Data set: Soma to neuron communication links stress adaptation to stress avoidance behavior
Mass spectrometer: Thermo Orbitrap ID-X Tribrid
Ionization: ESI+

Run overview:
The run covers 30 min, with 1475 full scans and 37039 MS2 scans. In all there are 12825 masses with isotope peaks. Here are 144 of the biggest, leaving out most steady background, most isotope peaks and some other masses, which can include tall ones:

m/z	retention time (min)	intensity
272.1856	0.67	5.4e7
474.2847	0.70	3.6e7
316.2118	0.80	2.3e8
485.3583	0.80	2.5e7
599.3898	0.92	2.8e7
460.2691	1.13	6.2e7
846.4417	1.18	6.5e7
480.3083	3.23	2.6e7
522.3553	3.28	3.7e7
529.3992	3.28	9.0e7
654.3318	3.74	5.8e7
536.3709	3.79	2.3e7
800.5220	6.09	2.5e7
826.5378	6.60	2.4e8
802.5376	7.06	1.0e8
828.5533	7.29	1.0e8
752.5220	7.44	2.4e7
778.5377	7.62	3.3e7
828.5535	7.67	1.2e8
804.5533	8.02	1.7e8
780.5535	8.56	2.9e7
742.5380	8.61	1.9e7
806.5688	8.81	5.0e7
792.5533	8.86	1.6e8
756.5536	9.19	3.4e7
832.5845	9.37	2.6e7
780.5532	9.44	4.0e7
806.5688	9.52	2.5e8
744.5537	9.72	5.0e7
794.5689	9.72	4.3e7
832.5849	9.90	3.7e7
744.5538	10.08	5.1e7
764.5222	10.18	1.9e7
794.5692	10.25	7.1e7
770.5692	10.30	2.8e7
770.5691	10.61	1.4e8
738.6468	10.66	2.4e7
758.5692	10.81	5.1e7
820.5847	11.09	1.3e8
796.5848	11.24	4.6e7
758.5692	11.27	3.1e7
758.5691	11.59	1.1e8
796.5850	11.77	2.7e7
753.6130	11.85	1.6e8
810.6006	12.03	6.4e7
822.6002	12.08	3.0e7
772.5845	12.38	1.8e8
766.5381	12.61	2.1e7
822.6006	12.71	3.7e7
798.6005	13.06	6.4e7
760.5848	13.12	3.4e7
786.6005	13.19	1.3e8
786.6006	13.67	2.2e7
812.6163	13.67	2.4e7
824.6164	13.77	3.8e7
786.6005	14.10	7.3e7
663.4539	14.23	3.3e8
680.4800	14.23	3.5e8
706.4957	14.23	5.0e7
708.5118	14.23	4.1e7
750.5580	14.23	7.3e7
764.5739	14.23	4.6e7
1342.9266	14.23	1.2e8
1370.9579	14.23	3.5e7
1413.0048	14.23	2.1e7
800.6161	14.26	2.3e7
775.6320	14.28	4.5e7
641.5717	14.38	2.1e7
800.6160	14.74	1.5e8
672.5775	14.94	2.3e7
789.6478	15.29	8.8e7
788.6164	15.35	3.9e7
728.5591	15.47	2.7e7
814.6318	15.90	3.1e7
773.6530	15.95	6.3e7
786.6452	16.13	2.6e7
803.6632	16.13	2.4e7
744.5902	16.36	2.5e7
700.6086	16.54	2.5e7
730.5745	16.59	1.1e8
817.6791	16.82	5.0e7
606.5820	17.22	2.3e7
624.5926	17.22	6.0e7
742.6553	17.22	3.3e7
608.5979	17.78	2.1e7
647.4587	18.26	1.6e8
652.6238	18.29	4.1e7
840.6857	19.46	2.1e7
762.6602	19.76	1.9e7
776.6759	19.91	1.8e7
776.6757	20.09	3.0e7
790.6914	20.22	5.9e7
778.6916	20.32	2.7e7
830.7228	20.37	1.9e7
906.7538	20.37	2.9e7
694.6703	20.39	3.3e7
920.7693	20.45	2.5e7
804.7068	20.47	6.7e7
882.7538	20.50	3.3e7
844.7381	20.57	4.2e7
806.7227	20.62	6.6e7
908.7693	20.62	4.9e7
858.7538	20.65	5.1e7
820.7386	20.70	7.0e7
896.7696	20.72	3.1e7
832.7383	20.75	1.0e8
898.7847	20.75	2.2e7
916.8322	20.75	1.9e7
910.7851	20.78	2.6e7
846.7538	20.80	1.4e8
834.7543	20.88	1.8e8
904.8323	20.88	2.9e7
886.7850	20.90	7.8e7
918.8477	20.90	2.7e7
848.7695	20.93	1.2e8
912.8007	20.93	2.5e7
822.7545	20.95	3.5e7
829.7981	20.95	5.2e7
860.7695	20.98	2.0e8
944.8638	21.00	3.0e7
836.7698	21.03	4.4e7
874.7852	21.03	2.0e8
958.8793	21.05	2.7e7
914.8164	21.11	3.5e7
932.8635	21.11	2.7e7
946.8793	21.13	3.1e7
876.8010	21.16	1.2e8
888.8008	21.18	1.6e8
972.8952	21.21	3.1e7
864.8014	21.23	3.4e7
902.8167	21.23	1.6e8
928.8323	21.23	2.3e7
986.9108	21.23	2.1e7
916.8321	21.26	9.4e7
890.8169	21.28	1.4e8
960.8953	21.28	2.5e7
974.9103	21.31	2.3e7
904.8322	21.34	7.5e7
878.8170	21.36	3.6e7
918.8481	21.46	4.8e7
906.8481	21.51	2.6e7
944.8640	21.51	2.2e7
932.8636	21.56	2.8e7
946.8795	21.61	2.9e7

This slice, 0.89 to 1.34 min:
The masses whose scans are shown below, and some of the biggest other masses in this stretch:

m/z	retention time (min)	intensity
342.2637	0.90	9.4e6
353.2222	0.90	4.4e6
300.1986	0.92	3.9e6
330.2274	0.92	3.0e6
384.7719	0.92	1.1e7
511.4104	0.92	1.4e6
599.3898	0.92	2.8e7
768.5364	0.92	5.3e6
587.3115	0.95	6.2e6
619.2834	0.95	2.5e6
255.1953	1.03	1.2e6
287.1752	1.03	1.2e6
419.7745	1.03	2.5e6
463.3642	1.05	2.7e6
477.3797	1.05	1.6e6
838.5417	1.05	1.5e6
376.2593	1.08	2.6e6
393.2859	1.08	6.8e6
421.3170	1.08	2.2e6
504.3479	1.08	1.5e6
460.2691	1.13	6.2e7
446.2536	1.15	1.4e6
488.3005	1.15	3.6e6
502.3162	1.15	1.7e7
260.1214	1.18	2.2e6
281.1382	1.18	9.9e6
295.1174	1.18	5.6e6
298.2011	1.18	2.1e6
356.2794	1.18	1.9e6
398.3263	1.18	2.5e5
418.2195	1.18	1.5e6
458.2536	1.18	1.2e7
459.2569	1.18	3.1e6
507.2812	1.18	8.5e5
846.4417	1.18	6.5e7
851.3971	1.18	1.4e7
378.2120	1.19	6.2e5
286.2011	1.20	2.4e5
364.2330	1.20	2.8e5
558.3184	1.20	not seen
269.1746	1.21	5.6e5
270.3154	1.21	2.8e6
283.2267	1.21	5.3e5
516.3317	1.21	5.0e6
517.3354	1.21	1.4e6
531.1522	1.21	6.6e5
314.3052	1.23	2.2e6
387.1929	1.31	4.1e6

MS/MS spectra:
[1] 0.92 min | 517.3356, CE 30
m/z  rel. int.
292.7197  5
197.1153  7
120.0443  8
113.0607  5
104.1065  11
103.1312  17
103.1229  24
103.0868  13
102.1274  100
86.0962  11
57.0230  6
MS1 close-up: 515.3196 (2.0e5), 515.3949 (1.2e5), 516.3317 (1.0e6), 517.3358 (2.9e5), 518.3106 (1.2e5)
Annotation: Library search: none. No confident formula. Fragments with one fitting formula: 104.1065 C5H14NO+, 103.1229 C5H15N2+, 103.0868 C4H11N2O+, 102.1274 C6H16N+, 86.0962 C5H12N+.

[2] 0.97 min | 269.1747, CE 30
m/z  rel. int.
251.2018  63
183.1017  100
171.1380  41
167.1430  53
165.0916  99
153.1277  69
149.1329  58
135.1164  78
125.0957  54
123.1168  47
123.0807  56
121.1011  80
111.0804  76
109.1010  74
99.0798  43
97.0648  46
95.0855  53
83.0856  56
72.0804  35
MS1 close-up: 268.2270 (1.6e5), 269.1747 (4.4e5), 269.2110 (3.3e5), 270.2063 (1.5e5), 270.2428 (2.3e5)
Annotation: Ion formula probably C15H25O4+. Confidence 0.71. The spectrum may be mixed.
Annotated peaks: 83.0856 C6H11+; 95.0855 C7H11+; 97.0648 C6H9O+; 99.0798 C6H11O+; 109.1010 C8H13+; 111.0804 C7H11O+; 121.1011 C9H13+; 123.0807 C8H11O+; 123.1168 C9H15+; 125.0957 C8H13O+; 135.1164 C10H15+; 149.1329 C11H17+; 153.1277 C10H17O+; 165.0916 C10H13O2+; 167.1430 C11H19O+; 171.1380 C10H19O2+ (loss of C5H6O2); 183.1017 C10H15O3+ (loss of C5H10O)
Possible structures for C15H24O4 [M+H]+ (probability): bis(3-methylbut-2-enyl) pentanedioate, CC(C)=CCOC(=O)CCCC(=O)OCC=C(C)C, p=0.29; none of these, p=0.71

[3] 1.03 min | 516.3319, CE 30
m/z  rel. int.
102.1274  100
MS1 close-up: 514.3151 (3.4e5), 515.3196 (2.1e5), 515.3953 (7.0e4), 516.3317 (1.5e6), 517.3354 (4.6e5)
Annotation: Formula only (level 4): ion C30H46NO6+; adduct uncertain.
Annotated peaks: 102.1274 C6H16N+

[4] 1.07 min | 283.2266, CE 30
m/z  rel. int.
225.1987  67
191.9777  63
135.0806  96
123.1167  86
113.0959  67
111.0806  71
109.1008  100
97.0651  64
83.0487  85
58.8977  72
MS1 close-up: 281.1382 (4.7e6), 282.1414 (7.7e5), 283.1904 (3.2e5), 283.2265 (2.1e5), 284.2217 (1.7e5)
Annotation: Ion formula probably C17H31O3+. Confidence 0.83. The spectrum may be mixed.
Annotated peaks: 83.0487 C5H7O+; 97.0651 C6H9O+; 109.1008 C8H13+; 111.0806 C7H11O+; 113.0959 C7H13O+; 123.1167 C9H15+; 135.0806 C9H11O+
Possible structures for C17H30O3 [M+H]+ (probability): Listenolide, CCCCCCCCCCCC=C1C(=O)OC(C)C1O, p=0.16; none of these, p=0.84

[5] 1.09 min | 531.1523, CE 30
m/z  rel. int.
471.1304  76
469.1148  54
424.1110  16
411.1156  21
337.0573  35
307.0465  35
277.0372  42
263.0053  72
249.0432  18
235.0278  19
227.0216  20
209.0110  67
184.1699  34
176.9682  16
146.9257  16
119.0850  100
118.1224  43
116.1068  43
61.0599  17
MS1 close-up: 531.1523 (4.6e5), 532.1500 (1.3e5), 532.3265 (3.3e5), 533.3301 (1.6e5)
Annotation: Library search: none. No confident formula. Neutral losses: C2H4O2 to 471.1304. Fragments with one fitting formula: 119.0850 C9H11+, 118.1224 C6H16NO+, 116.1068 C6H14NO+.

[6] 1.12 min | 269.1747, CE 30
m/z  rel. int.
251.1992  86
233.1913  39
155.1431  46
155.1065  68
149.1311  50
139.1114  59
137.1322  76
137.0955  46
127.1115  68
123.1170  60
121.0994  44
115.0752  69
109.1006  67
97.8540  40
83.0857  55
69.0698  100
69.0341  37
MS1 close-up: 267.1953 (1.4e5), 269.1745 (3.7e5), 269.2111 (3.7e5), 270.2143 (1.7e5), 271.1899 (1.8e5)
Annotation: Ion formula probably C15H25O4+. Confidence 0.69. The spectrum may be mixed.
Annotated peaks: 69.0341 C4H5O+; 69.0698 C5H9+; 83.0857 C6H11+; 109.1006 C8H13+; 115.0752 C6H11O2+; 123.1170 C9H15+; 127.1115 C8H15O+; 137.0955 C9H13O+; 137.1322 C10H17+; 139.1114 C9H15O+; 155.1065 C9H15O2+; 155.1431 C10H19O+

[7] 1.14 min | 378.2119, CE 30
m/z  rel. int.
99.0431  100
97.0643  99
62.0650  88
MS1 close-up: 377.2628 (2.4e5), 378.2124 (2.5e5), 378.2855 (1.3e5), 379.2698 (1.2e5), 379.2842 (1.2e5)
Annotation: C17H32NO8+; most likely C17H28O8 as [M+NH4]+. No structure assigned. This scan alone may not settle the call. Confidence 0.86.
Annotated peaks: 97.0643 C6H9O+; 99.0431 C5H7O2+
Possible structures for C17H28O8 [M+NH4]+ (probability): C(OCC(COCC1CO1)(COCC1CO1)COCC1CO1)C1CO1, p=0.34; CCC(=O)OCC(COC(=O)CC)(COC(=O)CC)COC(=O)CC, p=0.05; none of these, p=0.61

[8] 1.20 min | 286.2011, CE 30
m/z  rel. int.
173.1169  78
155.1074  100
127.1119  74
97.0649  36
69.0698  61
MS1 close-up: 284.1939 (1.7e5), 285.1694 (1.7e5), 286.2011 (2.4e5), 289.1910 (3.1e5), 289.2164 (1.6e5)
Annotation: C15H28NO4+; most likely C15H24O4 as [M+NH4]+. No structure assigned. Confidence 0.96.
Annotated peaks: 69.0698 C5H9+; 97.0649 C6H9O+; 127.1119 C8H15O+; 173.1169 C9H17O3+

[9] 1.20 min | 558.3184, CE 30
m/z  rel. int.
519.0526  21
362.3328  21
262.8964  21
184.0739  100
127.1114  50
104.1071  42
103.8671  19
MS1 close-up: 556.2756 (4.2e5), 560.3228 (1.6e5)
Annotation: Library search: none. No confident formula. Fragments with one fitting formula: 127.1114 C8H15O+, 104.1071 C5H14NO+. Possible markers: 104.1071 (choline).

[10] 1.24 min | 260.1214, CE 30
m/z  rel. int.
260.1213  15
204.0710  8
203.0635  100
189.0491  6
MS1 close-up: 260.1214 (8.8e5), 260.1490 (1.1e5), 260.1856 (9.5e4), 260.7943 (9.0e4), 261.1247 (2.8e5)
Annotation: Formula only (level 4): C14H17N3S, [M+H]+.
Annotated peaks: 203.0635 C11H11N2S+ (loss of C3H7N); 260.1213 precursor

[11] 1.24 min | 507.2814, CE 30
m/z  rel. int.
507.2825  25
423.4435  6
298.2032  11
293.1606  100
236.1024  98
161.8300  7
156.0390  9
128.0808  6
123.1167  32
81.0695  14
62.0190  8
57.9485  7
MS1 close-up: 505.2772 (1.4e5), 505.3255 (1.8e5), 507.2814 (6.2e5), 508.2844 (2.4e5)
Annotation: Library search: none. Formula candidates: C25H39N4O7+ 0.10. Fragments with one fitting formula: 123.1167 C9H15+, 81.0695 C6H9+.

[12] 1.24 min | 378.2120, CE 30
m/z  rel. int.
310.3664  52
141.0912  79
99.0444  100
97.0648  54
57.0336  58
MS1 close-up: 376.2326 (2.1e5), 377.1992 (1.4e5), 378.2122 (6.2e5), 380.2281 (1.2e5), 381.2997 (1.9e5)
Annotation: C17H32NO8+; most likely C17H28O8 as [M+NH4]+. No structure assigned. This scan alone may not settle the call. Confidence 0.86.
Annotated peaks: 57.0336 C3H5O+; 97.0648 C6H9O+; 99.0444 C5H7O2+; 141.0912 C8H13O2+
Possible structures for C17H28O8 [M+NH4]+ (probability): C(OCC(COCC1CO1)(COCC1CO1)COCC1CO1)C1CO1, p=0.34; CCC(=O)OCC(COC(=O)CC)(COC(=O)CC)COC(=O)CC, p=0.05; none of these, p=0.61

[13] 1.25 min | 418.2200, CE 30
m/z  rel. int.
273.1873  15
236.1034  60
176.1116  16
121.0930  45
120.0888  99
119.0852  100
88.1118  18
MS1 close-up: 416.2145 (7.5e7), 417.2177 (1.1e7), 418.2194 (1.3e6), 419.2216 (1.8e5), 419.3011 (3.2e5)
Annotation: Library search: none. No confident formula. Fragments with one fitting formula: 119.0852 C9H11+, 88.1118 C5H14N+.

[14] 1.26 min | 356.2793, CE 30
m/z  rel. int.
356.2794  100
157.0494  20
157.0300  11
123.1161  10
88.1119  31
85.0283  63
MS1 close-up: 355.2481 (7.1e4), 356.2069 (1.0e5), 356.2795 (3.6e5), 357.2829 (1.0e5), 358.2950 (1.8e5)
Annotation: Ion formula C20H38NO4+; adduct and structure open. Confidence 1.00.
Annotated peaks: 85.0283 C4H5O2+; 88.1119 C5H14N+; 123.1161 C9H15+; 157.0494 C7H9O4+; 356.2794 precursor

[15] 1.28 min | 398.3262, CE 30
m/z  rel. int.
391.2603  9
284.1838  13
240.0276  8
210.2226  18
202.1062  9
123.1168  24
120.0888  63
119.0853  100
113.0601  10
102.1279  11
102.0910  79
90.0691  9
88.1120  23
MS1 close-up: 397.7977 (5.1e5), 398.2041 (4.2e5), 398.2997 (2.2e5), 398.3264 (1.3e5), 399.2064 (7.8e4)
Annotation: Ion formula probably C23H44NO4+. This scan alone may not settle the call. Confidence 0.84. The spectrum may be mixed.
Annotated peaks: 88.1120 C5H14N+; 102.0910 C5H12NO+; 102.1279 C6H16N+; 113.0601 C6H9O2+; 119.0853 C9H11+; 123.1168 C9H15+; 202.1062 C9H16NO4+

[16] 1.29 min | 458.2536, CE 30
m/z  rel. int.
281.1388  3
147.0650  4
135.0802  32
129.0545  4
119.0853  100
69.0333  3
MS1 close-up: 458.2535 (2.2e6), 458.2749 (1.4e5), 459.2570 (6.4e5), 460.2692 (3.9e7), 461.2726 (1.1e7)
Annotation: Formula only (level 4): ion C26H36NO6+; adduct uncertain.
Annotated peaks: 119.0853 C9H11+; 129.0545 C6H9O3+; 135.0802 C9H11O+

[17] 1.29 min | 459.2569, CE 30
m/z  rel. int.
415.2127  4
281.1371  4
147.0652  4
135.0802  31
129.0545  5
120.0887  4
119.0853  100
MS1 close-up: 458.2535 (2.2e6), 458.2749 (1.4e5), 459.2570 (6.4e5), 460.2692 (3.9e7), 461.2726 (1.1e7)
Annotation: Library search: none. No confident formula. Fragments with one fitting formula: 135.0802 C9H11O+, 119.0853 C9H11+.

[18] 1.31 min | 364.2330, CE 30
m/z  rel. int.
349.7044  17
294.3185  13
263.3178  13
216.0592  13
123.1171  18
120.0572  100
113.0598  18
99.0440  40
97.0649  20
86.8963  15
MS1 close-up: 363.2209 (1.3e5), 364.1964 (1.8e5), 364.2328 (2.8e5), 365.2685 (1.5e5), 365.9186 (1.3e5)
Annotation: Ion formula probably C17H34NO7+. This ion alone may not settle the call. Confidence 0.85.
Annotated peaks: 97.0649 C6H9O+; 99.0440 C5H7O2+; 113.0598 C6H9O2+; 120.0572 C8H8O+•; 123.1171 C9H15+

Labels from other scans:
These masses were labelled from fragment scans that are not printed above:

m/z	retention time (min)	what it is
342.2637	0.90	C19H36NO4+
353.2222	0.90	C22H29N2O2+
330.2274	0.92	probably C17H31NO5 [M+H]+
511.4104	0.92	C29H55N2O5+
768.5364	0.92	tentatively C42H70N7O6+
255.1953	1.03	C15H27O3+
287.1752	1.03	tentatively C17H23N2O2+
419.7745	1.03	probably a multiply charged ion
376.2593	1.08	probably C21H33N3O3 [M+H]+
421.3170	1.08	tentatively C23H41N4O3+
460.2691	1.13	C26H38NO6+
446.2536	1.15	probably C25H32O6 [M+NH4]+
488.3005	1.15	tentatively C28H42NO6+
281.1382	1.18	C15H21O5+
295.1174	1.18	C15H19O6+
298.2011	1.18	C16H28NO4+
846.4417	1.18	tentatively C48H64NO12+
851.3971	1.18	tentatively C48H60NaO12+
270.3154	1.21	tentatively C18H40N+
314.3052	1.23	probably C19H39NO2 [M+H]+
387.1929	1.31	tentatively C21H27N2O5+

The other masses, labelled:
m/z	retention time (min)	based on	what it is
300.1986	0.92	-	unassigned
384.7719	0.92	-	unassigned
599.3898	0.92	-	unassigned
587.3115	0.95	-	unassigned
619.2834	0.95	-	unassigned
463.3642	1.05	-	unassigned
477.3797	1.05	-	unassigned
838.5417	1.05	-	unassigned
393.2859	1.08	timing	probably [M+NH4]+ of the molecule that gives 376.2593 (C21H33N3O3)
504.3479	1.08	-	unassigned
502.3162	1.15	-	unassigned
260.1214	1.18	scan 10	probably C14H17N3S [M+H]+
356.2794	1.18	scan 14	C20H38NO4+
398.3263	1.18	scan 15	tentatively C23H44NO4+ (the spectrum may be mixed)
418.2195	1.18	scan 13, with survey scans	probably an isotope peak of 415.2114
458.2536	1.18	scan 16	C26H36NO6+
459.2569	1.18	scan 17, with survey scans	probably an isotope peak of 458.2536
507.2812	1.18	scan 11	unassigned
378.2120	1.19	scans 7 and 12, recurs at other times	probably C17H28O8 [M+NH4]+ (perhaps background, or a peak's tail)
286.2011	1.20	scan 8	probably C15H24O4 [M+NH4]+
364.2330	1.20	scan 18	tentatively C17H34NO7+
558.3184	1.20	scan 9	unassigned
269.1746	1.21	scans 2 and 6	tentatively C15H25O4+ (the spectrum may be mixed)
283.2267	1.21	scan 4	tentatively C17H31O3+ (the spectrum may be mixed)
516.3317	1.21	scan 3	C30H46NO6+
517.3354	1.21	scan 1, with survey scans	probably an isotope peak of 516.3317
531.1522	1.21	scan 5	unassigned

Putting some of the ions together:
- At 1.08 min, 2 masses probably come from one molecule, C21H33N3O3: 376.2593 [M+H]+ and 393.2859 [M+NH4]+.